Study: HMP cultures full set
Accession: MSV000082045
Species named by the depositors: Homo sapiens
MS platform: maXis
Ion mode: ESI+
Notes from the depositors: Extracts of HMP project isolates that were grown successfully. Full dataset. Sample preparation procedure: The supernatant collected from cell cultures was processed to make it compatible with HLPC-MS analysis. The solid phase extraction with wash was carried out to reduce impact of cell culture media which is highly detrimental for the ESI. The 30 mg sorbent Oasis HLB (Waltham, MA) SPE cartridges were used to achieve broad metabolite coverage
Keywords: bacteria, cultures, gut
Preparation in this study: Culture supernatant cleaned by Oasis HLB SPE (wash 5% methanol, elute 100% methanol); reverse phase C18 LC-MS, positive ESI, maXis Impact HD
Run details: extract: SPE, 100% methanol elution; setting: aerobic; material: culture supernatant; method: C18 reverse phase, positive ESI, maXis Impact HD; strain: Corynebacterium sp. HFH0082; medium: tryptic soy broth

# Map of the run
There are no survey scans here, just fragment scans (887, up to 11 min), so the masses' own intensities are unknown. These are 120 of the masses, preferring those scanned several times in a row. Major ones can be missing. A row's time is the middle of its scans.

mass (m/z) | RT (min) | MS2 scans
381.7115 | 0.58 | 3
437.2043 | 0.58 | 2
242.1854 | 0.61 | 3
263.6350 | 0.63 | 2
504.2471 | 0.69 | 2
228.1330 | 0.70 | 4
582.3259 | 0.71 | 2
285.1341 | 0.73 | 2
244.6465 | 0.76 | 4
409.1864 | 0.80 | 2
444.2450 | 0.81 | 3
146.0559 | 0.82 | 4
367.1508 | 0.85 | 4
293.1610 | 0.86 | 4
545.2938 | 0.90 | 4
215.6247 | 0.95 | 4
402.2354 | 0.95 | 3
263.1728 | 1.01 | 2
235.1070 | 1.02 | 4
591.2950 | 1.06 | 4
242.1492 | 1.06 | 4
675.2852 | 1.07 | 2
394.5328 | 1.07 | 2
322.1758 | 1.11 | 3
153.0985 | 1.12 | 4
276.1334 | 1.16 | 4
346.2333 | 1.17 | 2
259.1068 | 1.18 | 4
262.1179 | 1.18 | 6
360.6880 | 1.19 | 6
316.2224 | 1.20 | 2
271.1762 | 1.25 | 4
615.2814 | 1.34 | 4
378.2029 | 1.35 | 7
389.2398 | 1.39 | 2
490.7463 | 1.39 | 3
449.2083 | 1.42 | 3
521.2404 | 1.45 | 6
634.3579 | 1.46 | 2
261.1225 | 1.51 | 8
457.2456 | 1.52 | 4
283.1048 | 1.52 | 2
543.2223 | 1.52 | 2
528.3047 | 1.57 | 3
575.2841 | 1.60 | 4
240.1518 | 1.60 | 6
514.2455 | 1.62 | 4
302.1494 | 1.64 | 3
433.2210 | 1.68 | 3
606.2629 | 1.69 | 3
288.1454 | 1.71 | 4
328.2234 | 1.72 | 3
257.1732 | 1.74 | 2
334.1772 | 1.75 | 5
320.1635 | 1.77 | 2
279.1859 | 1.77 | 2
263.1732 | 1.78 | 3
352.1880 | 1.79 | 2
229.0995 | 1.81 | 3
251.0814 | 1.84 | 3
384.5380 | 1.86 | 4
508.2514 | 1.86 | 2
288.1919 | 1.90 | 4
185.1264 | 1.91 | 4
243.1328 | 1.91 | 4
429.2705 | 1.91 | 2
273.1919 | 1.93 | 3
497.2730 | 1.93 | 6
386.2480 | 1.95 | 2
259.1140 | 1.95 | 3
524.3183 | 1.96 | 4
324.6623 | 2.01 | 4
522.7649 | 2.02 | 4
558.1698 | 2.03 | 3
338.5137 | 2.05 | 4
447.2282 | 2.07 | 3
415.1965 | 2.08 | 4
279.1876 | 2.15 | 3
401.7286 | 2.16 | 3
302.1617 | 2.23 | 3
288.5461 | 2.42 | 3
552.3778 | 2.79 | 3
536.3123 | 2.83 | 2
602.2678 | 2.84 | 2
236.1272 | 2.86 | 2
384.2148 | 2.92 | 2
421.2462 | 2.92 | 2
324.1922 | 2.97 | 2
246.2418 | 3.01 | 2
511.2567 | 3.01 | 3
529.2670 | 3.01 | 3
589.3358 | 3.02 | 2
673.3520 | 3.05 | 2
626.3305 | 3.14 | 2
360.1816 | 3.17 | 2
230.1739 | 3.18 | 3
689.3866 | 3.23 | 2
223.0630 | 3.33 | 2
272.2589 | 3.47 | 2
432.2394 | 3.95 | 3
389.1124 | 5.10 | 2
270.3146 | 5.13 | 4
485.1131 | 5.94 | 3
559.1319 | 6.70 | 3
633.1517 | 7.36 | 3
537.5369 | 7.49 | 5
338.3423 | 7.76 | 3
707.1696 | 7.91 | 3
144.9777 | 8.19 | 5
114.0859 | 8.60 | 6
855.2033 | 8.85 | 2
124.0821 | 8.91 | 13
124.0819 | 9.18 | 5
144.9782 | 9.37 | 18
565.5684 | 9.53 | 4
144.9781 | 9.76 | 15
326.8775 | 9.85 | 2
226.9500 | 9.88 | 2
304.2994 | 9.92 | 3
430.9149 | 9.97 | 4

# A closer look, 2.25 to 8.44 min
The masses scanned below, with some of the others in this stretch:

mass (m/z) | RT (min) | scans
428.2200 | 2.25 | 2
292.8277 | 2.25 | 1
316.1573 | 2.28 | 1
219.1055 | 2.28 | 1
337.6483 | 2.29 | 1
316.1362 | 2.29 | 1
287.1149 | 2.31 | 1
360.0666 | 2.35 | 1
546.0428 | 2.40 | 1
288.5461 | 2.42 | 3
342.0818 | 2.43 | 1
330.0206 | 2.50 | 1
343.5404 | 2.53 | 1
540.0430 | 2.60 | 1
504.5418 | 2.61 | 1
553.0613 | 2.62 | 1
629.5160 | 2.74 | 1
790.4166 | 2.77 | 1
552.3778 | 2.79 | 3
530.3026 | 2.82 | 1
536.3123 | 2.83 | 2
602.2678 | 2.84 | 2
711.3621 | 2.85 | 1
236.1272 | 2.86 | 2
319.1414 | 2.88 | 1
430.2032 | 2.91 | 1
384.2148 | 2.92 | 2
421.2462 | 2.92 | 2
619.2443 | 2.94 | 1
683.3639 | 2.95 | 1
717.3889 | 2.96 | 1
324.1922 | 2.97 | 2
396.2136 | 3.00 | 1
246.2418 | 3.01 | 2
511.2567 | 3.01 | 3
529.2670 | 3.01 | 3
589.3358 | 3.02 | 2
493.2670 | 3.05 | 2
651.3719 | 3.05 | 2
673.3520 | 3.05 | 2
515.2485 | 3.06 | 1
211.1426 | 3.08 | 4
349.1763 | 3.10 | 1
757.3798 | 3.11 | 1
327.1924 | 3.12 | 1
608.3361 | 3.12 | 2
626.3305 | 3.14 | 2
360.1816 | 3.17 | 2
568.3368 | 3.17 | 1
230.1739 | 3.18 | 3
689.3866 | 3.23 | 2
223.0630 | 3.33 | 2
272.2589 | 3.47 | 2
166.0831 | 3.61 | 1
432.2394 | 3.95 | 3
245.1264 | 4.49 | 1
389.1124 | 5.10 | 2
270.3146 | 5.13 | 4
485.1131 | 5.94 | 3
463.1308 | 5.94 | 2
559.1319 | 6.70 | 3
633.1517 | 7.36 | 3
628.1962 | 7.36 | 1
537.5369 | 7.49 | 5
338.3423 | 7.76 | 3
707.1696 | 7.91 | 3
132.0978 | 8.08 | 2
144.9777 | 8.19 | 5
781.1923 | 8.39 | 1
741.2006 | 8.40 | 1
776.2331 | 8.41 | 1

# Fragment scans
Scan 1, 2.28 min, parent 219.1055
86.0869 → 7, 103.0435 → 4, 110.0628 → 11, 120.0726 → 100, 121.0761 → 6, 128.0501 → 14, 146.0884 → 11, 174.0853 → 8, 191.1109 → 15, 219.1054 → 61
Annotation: Neutral losses: CO to 191.1109.

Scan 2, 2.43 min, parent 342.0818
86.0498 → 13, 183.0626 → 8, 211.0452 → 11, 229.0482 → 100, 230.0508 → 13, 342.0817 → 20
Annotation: Candidate ion formulas, none certain: C9H21NNaO9S+, score 0.27.

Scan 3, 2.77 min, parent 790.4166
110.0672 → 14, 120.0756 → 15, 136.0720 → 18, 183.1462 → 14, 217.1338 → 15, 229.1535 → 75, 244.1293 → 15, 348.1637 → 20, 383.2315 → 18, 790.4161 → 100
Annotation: Tentatively CCC(C)C(NC(=O)C1CCCN1C(=O)CNC(=O)C1CCCN1C(=O)C(Cc1ccccc1)NC(=O)C1CCCN1C(=O)C(N)Cc1ccc(O)cc1)C(=O)O or a related isomer (C41H55N7O9, [M+H]+).
Annotated peaks:
120.0756: C3H10N3O2+
136.0720: C3H10N3O3+
217.1338: C13H17N2O+
229.1535: C11H21N2O3+
383.2315: C23H31N2O3+

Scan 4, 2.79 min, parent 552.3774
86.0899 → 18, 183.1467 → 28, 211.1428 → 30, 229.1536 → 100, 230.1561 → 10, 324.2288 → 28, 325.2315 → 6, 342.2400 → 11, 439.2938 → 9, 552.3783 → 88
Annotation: Likely formula C28H49N5O6 ([M+H]+, ion C28H50N5O6+). Likely class: Carboxylic acids and derivatives.
Annotated peaks:
211.1428: C11H19N2O2+
229.1536: C11H21N2O3+
439.2938: C27H39N2O3+
552.3783: C28H50N5O6+ (precursor)
Candidates for C28H49N5O6 [M+H]+, with the chance of each:
CCC(C)C(N)C(=O)N1CCCC1C(=O)NC(C(=O)N1CCCC1C(=O)NC(C(=O)O)C(C)CC)C(C)CC (in silico): 15%
CC(C)CC(N)C(=O)N1CCCC1C(=O)NC(CC(C)C)C(=O)N1CCCC1C(=O)NC(CC(C)C)C(=O)O: 5%
other: 80%

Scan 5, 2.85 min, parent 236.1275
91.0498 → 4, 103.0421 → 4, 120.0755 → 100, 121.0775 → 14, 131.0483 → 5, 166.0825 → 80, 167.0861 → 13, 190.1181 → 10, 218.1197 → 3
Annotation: Composition C13H18NO3+; not identified further. A better scan would help confirm this. Much of the strong signal is not assigned to this ion.

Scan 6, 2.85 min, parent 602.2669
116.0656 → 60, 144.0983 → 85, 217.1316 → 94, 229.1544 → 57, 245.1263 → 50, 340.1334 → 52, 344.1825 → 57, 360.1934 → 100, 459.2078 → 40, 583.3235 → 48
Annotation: Likely formula C29H39N5O7S ([M+H]+, ion C29H40N5O7S+). A better scan would help confirm this.
Annotated peaks:
229.1544: C11H21N2O3+
Candidates for C29H39N5O7S [M+H]+, with the chance of each:
CSCCC(NC(=O)C1CCC(=O)N1)C(=O)N1CCCC1C(=O)NC(Cc1ccccc1)C(=O)N1CCCC1C(=O)O (in silico): 17%
other: 83%

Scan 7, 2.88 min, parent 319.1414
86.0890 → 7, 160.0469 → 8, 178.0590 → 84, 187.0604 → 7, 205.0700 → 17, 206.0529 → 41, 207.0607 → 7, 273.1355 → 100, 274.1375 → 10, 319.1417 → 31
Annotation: Likely formula C15H18N4O4 ([M+H]+, ion C15H19N4O4+).

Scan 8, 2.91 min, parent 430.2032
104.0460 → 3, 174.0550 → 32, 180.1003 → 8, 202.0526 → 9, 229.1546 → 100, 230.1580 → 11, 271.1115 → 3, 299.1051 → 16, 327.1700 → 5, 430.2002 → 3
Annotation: Likely formula C19H31N3O6S ([M+H]+, ion C19H32N3O6S+). Likely class: Carboxylic acids and derivatives.
Annotated peaks:
174.0550: C10H8NO2+
180.1003: C10H14NO2+
202.0526: C8H12NO3S+
229.1546: C11H21N2O3+
299.1051: C13H19N2O4S+
327.1700: C19H23N2O3+
430.2002: C19H32N3O6S+ (precursor)

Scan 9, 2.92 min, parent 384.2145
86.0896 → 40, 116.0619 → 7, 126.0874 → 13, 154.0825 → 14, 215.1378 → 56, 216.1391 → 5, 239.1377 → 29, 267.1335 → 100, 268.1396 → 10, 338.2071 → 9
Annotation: Likely formula C18H29N3O6 ([M+H]+, ion C18H30N3O6+).
Annotated peaks:
154.0825: C3H12N3O4+
215.1378: C10H19N2O3+
239.1377: C12H19N2O3+
267.1335: C13H19N2O4+
338.2071: C17H28N3O4+

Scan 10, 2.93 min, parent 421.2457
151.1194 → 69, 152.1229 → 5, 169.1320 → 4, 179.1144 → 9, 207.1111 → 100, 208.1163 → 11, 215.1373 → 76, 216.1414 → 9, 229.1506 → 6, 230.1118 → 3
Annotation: Likely formula C21H32N4O5 ([M+H]+, ion C21H33N4O5+). Likely class: Carboxylic acids and derivatives.
Annotated peaks:
151.1194: C4H15N4O2+
169.1320: C9H17N2O+
207.1111: C11H15N2O2+
215.1373: C10H19N2O3+

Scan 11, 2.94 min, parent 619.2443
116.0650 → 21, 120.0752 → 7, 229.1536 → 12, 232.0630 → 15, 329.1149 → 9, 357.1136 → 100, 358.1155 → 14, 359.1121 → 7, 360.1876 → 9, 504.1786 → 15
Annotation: Best ion formula, uncertain: C29H39N4O9S+.
Annotated peaks:
120.0752: C3H10N3O2+
229.1536: C11H21N2O3+
232.0630: C9H14NO4S+
357.1136: C20H21O4S+

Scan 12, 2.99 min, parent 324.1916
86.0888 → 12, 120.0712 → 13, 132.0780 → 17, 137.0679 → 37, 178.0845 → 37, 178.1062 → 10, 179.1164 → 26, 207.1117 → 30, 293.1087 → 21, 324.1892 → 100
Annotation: Likely formula C16H25N3O4 ([M+H]+, ion C16H26N3O4+). Likely class: Carboxylic acids and derivatives. A better scan would help confirm this.
Annotated peaks:
178.0845: C10H12NO2+
178.1062: C7H16NO4+
179.1164: C10H15N2O+
207.1117: C11H15N2O2+
324.1892: C16H26N3O4+ (precursor)

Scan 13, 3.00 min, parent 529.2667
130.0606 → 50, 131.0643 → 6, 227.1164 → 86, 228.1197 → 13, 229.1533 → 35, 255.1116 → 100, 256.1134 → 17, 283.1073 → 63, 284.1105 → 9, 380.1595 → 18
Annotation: Best ion formula, uncertain: C27H37N4O7+. Another ion of the same compound would help confirm this.
Annotated peaks:
130.0606: C4H8N3O2+
227.1164: C14H15N2O+
229.1533: C11H21N2O3+
255.1116: C15H15N2O2+
283.1073: C16H15N2O3+
380.1595: C21H22N3O4+

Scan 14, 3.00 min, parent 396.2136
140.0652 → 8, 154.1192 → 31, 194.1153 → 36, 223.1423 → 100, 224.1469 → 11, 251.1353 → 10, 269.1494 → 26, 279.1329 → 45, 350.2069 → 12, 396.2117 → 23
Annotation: Likely formula C19H29N3O6 ([M+H]+, ion C19H30N3O6+). Likely class: Carboxylic acids and derivatives.
Annotated peaks:
223.1423: C12H19N2O2+
269.1494: C13H21N2O4+
279.1329: C14H19N2O4+
350.2069: C18H28N3O4+
396.2117: C19H30N3O6+ (precursor)

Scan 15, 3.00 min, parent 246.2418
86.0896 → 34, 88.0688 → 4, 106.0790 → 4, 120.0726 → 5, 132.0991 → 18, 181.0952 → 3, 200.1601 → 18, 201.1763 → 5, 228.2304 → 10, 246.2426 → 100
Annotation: Best ion formula, uncertain: C14H32NO2+. A better scan would help confirm this.

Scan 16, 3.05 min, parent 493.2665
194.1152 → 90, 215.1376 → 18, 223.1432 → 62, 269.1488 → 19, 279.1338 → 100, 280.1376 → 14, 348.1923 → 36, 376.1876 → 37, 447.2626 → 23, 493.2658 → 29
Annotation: Likely formula C24H36N4O7 ([M+H]+, ion C24H37N4O7+).
Annotated peaks:
215.1376: C10H19N2O3+
223.1432: C12H19N2O2+
269.1488: C13H21N2O4+
279.1338: C14H19N2O4+
376.1876: C19H26N3O5+
493.2658: C24H37N4O7+ (precursor)

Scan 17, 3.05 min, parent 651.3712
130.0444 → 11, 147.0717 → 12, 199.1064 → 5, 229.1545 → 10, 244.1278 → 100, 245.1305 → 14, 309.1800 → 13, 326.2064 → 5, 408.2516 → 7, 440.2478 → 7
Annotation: Likely formula C31H50N6O9 ([M+H]+, ion C31H51N6O9+).
Annotated peaks:
199.1064: C9H15N2O3+
229.1545: C11H21N2O3+
244.1278: C10H18N3O4+
326.2064: C16H28N3O4+
408.2516: C26H34NO3+
440.2478: C20H34N5O6+

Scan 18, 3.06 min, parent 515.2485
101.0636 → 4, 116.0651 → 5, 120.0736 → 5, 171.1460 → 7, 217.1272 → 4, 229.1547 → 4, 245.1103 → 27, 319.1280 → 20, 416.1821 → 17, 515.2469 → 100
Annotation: Comes out with scan 16, and the two masses fit one molecule, C24H36N4O7, as [M+H]+ there and [M+Na]+ here. The ion is then C24H36N4NaO7+.
Annotated peaks:
416.1821: C21H26N3O6+
515.2469: C24H36N4NaO7+ (precursor)

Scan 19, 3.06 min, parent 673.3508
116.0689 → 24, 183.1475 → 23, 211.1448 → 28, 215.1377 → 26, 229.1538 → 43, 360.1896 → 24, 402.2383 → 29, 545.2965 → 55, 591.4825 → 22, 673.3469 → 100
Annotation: Appears at about the same time as scan 17, and together they fit one molecule, C31H50N6O9, as [M+H]+ there and [M+Na]+ here. So this ion is probably C31H50N6NaO9+.
Annotated peaks:
215.1377: C10H19N2O3+
229.1538: C11H21N2O3+
673.3469: C31H50N6NaO9+ (precursor)

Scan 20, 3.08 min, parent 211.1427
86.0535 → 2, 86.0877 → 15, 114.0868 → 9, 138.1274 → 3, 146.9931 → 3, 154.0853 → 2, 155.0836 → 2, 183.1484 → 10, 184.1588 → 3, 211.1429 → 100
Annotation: Composition C11H19N2O2+; not identified further. A better scan would help confirm this.

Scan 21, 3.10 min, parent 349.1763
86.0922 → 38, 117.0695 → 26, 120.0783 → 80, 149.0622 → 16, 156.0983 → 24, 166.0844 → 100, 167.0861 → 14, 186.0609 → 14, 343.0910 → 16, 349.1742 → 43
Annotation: Likely formula C18H24N2O5 ([M+H]+, ion C18H25N2O5+).
Annotated peaks:
117.0695: C9H9+
349.1742: C18H25N2O5+ (precursor)

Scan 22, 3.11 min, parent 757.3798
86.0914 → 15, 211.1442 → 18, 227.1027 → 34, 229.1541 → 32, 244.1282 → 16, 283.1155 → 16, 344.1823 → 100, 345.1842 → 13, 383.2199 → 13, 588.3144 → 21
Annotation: Best ion formula, uncertain: C37H53N6O11+. A better scan would help confirm this.
Annotated peaks:
211.1442: C11H19N2O2+
229.1541: C11H21N2O3+
244.1282: C10H18N3O4+

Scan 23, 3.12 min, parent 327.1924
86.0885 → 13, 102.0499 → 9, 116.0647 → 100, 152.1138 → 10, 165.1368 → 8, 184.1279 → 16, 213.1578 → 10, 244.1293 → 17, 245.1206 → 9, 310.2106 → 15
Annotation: Best ion formula, uncertain: C16H27N2O5+. A better scan would help confirm this. Much of the strong signal is not assigned to this ion.

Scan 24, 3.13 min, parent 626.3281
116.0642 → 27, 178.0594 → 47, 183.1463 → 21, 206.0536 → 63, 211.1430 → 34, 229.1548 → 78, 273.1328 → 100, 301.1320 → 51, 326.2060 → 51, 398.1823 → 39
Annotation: Likely formula C31H43N7O7 ([M+H]+, ion C31H44N7O7+). Likely class: Carboxylic acids and derivatives.
Annotated peaks:
211.1430: C11H19N2O2+
229.1548: C11H21N2O3+
301.1320: C20H17N2O+
398.1823: C20H24N5O4+

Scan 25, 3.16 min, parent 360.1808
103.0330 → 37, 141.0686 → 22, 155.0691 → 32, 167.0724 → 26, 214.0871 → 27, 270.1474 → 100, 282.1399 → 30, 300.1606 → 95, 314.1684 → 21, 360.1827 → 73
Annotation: Likely formula C20H25NO5 ([M+H]+, ion C20H26NO5+).
Annotated peaks:
141.0686: C11H9+
155.0691: C8H11O3+
167.0724: C12H9N+•
214.0871: C13H12NO2+
270.1474: C17H20NO2+
300.1606: C18H22NO3+
360.1827: C20H26NO5+ (precursor)

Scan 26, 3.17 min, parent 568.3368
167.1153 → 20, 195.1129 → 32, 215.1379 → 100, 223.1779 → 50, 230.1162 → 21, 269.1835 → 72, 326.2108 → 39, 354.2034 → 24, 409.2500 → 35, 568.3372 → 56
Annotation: No confident match or formula.

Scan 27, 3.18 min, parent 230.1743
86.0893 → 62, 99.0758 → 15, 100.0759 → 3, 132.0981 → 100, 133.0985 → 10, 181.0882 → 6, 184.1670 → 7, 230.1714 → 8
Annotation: Composition C12H24NO3+; not identified further. A better scan would help confirm this. Much of the strong signal is not assigned to this ion.

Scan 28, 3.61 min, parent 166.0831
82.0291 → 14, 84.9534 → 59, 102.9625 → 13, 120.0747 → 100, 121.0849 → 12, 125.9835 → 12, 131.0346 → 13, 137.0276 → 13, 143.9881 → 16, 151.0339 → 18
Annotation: By mass alone: 121.0849 C5H13O3+.

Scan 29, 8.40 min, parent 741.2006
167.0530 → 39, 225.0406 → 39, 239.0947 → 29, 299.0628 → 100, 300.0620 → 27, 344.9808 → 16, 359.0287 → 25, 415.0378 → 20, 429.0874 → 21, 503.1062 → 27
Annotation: Likely siloxane background ion. A better scan would help confirm this.

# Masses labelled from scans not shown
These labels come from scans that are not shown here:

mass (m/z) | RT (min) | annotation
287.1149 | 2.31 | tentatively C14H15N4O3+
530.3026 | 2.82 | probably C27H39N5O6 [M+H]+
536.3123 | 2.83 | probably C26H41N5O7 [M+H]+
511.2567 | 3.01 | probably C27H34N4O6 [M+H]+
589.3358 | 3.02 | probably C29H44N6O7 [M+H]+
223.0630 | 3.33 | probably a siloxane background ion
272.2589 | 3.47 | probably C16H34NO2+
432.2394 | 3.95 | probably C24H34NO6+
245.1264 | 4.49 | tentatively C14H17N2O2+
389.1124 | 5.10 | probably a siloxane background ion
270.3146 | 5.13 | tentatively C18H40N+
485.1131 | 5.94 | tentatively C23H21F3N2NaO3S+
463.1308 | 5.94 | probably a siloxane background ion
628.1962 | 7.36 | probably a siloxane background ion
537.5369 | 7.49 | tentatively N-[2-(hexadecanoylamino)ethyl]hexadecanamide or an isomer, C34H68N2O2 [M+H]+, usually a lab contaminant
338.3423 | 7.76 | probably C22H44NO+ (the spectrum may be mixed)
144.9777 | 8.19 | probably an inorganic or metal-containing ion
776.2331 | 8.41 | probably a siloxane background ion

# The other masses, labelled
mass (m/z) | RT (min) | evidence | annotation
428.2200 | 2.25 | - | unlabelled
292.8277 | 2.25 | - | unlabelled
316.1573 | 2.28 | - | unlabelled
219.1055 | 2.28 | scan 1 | unlabelled
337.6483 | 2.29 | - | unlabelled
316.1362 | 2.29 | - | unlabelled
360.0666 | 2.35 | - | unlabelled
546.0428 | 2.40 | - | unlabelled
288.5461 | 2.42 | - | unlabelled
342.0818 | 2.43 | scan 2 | unlabelled
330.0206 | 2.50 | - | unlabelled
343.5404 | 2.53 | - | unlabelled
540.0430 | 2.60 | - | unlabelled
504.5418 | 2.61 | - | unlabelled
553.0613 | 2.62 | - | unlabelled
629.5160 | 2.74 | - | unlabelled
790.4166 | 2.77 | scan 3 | tentatively CCC(C)C(NC(=O)C1CCCN1C(=O)CNC(=O)C1CCCN1C(=O)C(Cc1ccccc1)NC(=O)C1CCCN1C(=O)C(N)Cc1ccc(O)cc1)C(=O)O or an isomer, C41H55N7O9 [M+H]+
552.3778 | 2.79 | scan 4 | probably C28H49N5O6 [M+H]+
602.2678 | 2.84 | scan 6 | probably C29H39N5O7S [M+H]+
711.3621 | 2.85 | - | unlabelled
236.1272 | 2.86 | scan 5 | probably C13H18NO3+ (the spectrum may be mixed)
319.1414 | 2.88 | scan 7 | probably C15H18N4O4 [M+H]+
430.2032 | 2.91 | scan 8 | probably C19H31N3O6S [M+H]+
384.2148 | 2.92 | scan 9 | probably C18H29N3O6 [M+H]+
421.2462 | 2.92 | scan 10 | probably C21H32N4O5 [M+H]+
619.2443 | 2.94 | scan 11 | tentatively C29H39N4O9S+
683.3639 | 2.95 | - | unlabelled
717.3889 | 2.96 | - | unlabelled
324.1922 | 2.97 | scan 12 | probably C16H25N3O4 [M+H]+
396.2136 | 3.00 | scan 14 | probably C19H29N3O6 [M+H]+
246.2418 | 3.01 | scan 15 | tentatively C14H32NO2+
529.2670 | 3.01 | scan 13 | tentatively C27H37N4O7+
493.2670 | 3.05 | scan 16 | probably C24H36N4O7 [M+H]+
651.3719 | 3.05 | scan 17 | probably C31H50N6O9 [M+H]+
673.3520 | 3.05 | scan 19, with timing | probably [M+Na]+ of the molecule that gives 651.3719 (C31H50N6O9)
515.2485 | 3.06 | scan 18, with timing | probably [M+Na]+ of the molecule that gives 493.2670 (C24H36N4O7)
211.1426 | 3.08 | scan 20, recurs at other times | probably C11H19N2O2+ (perhaps background, or a peak's tail)
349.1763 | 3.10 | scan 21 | probably C18H24N2O5 [M+H]+
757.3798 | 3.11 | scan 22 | tentatively C37H53N6O11+
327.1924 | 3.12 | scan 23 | tentatively C16H27N2O5+ (the spectrum may be mixed)
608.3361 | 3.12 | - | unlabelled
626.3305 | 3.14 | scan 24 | probably C31H43N7O7 [M+H]+
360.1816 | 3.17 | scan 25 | probably C20H25NO5 [M+H]+
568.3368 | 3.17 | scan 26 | unlabelled
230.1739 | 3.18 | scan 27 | probably C12H24NO3+ (the spectrum may be mixed)
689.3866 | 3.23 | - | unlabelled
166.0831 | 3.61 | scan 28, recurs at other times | unlabelled (perhaps background, or a peak's tail)
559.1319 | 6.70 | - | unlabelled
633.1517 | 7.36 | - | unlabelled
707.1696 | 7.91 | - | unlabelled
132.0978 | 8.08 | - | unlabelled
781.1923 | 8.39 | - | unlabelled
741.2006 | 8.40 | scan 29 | probably a siloxane background ion

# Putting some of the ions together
- At 3.05 min, 2 masses probably come from one molecule, C24H36N4O7: 493.2670 [M+H]+ and 515.2485 [M+Na]+.
- At 3.05 min, 2 masses probably come from one molecule, C31H50N6O9: 651.3719 [M+H]+ and 673.3520 [M+Na]+.